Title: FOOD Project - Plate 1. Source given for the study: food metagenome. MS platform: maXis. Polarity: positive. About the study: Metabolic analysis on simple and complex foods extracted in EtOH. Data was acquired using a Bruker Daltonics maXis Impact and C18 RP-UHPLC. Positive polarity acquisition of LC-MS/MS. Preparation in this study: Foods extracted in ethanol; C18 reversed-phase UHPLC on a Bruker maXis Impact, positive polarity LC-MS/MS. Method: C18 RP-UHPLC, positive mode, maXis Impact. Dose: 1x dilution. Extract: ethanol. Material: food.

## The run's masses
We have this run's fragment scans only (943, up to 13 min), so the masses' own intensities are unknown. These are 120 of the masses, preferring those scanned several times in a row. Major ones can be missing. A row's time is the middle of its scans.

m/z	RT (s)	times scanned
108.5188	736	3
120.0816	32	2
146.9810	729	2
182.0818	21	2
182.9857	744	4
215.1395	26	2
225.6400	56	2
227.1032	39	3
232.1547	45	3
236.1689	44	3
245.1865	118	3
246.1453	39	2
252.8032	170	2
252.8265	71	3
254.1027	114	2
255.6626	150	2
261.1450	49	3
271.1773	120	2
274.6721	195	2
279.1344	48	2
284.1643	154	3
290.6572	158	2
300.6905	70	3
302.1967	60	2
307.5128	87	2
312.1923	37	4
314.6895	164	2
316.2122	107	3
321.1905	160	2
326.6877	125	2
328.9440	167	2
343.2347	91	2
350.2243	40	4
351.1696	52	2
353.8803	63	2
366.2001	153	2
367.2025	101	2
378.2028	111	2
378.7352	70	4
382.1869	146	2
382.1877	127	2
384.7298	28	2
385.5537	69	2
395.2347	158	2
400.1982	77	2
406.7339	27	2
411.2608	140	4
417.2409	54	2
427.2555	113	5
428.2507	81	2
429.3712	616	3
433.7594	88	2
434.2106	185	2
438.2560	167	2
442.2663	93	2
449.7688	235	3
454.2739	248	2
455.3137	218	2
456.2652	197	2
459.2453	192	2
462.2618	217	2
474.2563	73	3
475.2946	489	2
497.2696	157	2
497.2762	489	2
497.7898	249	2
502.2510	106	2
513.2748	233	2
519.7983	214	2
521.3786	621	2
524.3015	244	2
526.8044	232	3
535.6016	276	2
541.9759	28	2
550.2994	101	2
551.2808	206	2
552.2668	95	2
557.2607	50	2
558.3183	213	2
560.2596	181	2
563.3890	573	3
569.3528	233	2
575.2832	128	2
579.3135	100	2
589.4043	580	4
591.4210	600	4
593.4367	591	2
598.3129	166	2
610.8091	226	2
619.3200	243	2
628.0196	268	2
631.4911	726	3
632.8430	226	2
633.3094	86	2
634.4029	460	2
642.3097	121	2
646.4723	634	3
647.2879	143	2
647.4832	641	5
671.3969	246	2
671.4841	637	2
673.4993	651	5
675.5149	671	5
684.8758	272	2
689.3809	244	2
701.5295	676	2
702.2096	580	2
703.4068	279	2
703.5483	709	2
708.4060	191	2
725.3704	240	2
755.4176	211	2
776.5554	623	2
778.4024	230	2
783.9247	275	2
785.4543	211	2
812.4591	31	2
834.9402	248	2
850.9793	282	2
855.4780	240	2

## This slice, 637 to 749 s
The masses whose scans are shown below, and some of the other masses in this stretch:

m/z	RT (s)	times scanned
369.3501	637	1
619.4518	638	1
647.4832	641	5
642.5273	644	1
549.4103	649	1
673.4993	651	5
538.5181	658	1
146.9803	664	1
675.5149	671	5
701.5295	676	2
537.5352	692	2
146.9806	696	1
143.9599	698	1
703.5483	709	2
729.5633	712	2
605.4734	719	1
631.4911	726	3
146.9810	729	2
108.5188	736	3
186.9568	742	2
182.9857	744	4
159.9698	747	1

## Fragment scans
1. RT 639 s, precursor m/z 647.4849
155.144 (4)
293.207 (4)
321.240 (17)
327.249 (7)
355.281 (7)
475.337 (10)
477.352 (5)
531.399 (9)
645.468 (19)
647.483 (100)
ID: Best ion formula, uncertain: C37H68NaO7+. A better scan would help confirm this. (p = 0.72).
Assigned peaks: 155.144 C10H19O+ | 293.207 C16H30NaO3+ | 321.240 C18H34NaO3+ | 327.249 C17H36NaO4+ | 355.281 C19H40NaO4+ | 475.337 C27H48NaO5+ (C10H20O2 lost) | 477.352 C27H50NaO5+ (C10H18O2 lost) | 531.399 C31H56NaO5+ (C6H12O2 lost) | 647.483 C37H68NaO7+ precursor

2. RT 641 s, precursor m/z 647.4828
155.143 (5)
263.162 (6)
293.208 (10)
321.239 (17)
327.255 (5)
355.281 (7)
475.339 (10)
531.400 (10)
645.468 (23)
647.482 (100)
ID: Best ion formula, uncertain: C37H68NaO7+. A better scan would help confirm this. (p = 0.70).
Assigned peaks: 155.143 C10H19O+ | 293.208 C16H30NaO3+ | 321.239 C18H34NaO3+ | 475.339 C27H48NaO5+ (C10H20O2 lost) | 531.400 C31H56NaO5+ (C6H12O2 lost) | 647.482 C37H68NaO7+ precursor

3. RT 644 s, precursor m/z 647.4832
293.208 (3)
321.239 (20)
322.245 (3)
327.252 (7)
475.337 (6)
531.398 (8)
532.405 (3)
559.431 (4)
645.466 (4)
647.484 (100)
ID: Best ion formula, uncertain: C37H68NaO7+. A better scan would help confirm this. (p = 0.73).
Assigned peaks: 293.208 C16H30NaO3+ | 321.239 C18H34NaO3+ | 475.337 C27H48NaO5+ (C10H20O2 lost) | 531.398 C31H56NaO5+ (C6H12O2 lost) | 647.484 C37H68NaO7+ precursor

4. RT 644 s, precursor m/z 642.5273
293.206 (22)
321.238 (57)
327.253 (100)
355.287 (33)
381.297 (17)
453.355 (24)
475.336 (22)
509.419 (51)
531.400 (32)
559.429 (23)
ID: Best ion formula, uncertain: C37H72NO7+. This ion alone may not settle the call. (p = 0.56).
Assigned peaks: 327.253 C19H35O4+ | 355.287 C21H39O4+ | 381.297 C23H41O4+ | 453.355 C27H49O5+ (C10H23NO2 lost) | 509.419 C31H57O5+ (C6H15NO2 lost)

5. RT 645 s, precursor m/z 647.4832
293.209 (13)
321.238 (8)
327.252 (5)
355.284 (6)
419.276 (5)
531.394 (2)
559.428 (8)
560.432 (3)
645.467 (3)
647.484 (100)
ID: Best ion formula, uncertain: C37H68NaO7+. A better scan would help confirm this. (p = 0.73).
Assigned peaks: 321.238 C18H34NaO3+ | 419.276 C23H40NaO5+ | 559.428 C33H60NaO5+ (C4H8O2 lost) | 647.484 C37H68NaO7+ precursor

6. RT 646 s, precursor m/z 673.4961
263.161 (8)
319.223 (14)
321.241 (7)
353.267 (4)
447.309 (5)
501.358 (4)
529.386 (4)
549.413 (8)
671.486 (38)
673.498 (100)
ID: Best ion formula, uncertain: C39H70NaO7+. A better scan would help confirm this. (p = 0.71).
Assigned peaks: 263.161 C14H24NaO3+ | 319.223 C18H32NaO3+ | 501.358 C29H50NaO5+ (C10H20O2 lost) | 529.386 C31H54NaO5+ (C8H16O2 lost) | 673.498 C39H70NaO7+ precursor

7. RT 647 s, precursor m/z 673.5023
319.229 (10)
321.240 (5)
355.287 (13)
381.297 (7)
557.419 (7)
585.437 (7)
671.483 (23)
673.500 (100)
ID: Best ion formula, uncertain: C39H70NaO7+. A better scan would help confirm this. (p = 0.72).
Assigned peaks: 557.419 C33H58NaO5+ (C6H12O2 lost) | 673.500 C39H70NaO7+ precursor

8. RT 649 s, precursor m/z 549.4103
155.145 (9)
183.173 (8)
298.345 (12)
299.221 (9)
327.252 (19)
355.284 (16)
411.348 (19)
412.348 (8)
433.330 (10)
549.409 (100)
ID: Best ion formula, uncertain: C31H58NaO6+.
Assigned peaks: 155.145 C10H19O+ | 183.173 C12H23O+ | 433.330 C25H46NaO4+ (C6H12O2 lost) | 549.409 C31H58NaO6+ precursor

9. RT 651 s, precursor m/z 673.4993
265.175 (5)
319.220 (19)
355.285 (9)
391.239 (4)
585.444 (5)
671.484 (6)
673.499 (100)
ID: Best ion formula, uncertain: C39H70NaO7+.

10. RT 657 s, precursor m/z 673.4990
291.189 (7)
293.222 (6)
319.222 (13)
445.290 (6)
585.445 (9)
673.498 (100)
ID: Best ion formula, uncertain: C39H70NaO7+.
Assigned peaks: 319.222 C18H32NaO3+ | 445.290 C25H42NaO5+ | 585.445 C35H62NaO5+ (C4H8O2 lost) | 673.498 C39H70NaO7+ precursor

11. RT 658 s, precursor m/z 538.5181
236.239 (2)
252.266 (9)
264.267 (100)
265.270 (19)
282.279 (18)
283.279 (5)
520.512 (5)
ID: A weak lead: Cer 34:1;O2, C34H67NO3, [M+H]+. A better scan would help confirm this. (p = 0.66).
Assigned peaks: 252.266 C17H34N+ | 264.267 C18H34N+ | 282.279 C18H36NO+ | 520.512 C34H66NO2+ (H2O lost)

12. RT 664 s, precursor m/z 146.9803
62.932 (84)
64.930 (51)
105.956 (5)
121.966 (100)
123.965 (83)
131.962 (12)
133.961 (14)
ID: Likely inorganic or metal-containing ion. (p = 0.80)

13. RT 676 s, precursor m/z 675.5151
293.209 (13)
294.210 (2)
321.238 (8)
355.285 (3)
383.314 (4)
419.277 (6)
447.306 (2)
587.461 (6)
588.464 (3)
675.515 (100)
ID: Best ion formula, uncertain: C39H72NaO7+.
Assigned peaks: 321.238 C18H34NaO3+ | 419.277 C23H40NaO5+ | 447.306 C25H44NaO5+ | 587.461 C35H64NaO5+ (C4H8O2 lost) | 675.515 C39H72NaO7+ precursor

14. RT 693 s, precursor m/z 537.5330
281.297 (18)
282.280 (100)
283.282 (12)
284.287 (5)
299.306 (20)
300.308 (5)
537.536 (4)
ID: [M+H]+ of C34H68N2O2; a weak lead is N-[2-(hexadecanoylamino)ethyl]hexadecanamide, CCCCCCCCCCCCCCCC(=O)NCCNC(=O)CCCCCCCCCCCCCCC or something close to it. (p = 0.68). Class: Fatty Acyls.
Assigned peaks: 281.297 C18H37N2+ | 282.280 C18H36NO+ | 299.306 C18H39N2O+ | 537.536 C34H69N2O2+ precursor

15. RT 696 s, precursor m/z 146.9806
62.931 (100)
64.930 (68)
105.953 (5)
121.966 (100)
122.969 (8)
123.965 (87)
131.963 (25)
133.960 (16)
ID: Likely inorganic or metal-containing ion. (p = 0.80)

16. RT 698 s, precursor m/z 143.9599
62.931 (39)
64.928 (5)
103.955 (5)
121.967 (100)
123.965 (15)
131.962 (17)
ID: Likely inorganic or metal-containing ion. (p = 0.80)

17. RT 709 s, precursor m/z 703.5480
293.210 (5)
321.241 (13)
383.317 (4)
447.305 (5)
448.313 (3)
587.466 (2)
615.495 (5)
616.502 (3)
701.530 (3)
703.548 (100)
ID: Best ion formula, uncertain: C41H76NaO7+.
Assigned peaks: 447.305 C25H44NaO5+ | 587.466 C35H64NaO5+ (C6H12O2 lost) | 703.548 C41H76NaO7+ precursor

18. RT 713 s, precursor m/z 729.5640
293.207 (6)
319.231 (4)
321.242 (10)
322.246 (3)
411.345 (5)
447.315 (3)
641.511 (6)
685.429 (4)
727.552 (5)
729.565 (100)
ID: Best ion formula, uncertain: C43H78NaO7+.
Assigned peaks: 293.207 C16H30NaO3+ | 319.231 C20H31O3+ | 447.315 C27H43O5+ | 729.565 C43H78NaO7+ precursor

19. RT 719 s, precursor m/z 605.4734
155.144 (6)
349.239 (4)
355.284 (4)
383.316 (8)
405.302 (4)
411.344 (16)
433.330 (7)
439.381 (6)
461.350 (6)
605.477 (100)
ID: Best ion formula, uncertain: C35H66NaO6+.
Assigned peaks: 155.144 C10H19O+ | 349.239 C19H34NaO4+ | 405.302 C23H42NaO4+ | 433.330 C25H46NaO4+ (C10H20O2 lost) | 605.477 C35H66NaO6+ precursor

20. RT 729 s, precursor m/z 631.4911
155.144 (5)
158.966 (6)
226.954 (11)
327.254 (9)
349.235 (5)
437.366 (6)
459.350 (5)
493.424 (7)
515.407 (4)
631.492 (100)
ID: The ion is C37H68NaO6+. (p = 0.96). Class: Glycerolipids.
Assigned peaks: 155.144 C10H19O+ | 459.350 C27H48NaO4+ (C10H20O2 lost) | 515.407 C31H56NaO4+ (C6H12O2 lost) | 631.492 C37H68NaO6+ precursor

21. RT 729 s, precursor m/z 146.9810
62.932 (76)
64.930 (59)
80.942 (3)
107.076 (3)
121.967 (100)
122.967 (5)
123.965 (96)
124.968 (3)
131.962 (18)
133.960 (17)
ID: Likely inorganic or metal-containing ion. (p = 0.80)

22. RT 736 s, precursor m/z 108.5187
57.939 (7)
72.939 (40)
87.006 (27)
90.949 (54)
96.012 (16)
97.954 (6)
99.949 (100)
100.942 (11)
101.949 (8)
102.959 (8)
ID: Likely inorganic or metal-containing ion. (p = 0.80)

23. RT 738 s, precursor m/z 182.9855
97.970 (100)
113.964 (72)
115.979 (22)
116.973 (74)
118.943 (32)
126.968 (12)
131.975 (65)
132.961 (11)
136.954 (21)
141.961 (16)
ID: Likely inorganic or metal-containing ion. (p = 0.80)

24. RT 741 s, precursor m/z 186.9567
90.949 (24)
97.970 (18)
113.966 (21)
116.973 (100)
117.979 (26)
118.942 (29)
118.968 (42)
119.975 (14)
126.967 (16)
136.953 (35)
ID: Likely inorganic or metal-containing ion. (p = 0.80)

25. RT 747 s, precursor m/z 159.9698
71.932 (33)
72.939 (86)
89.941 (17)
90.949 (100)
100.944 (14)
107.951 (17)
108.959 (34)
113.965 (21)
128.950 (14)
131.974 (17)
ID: Likely inorganic or metal-containing ion. (p = 0.80)

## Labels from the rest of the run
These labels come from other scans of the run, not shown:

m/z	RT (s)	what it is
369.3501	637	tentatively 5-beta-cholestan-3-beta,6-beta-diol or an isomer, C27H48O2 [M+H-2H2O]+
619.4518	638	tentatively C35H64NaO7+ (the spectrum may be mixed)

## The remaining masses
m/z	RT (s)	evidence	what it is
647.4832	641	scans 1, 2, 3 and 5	tentatively C37H68NaO7+
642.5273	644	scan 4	tentatively C37H72NO7+
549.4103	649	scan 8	tentatively C31H58NaO6+
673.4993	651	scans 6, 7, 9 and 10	tentatively C39H70NaO7+
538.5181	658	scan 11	tentatively Cer 34:1;O2, C34H67NO3 [M+H]+
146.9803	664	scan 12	probably an inorganic or metal-containing ion
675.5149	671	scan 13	tentatively C39H72NaO7+
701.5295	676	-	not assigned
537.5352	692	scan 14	tentatively N-[2-(hexadecanoylamino)ethyl]hexadecanamide or an isomer, C34H68N2O2 [M+H]+, usually a lab contaminant
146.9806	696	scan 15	probably an inorganic or metal-containing ion
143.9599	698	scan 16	probably an inorganic or metal-containing ion
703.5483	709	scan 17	tentatively C41H76NaO7+
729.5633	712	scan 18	tentatively C43H78NaO7+
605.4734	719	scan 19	tentatively C35H66NaO6+
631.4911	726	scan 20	C37H68NaO6+
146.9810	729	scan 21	probably an inorganic or metal-containing ion
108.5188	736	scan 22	probably an inorganic or metal-containing ion
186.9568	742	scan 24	probably an inorganic or metal-containing ion
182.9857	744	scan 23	probably an inorganic or metal-containing ion
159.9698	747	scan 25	probably an inorganic or metal-containing ion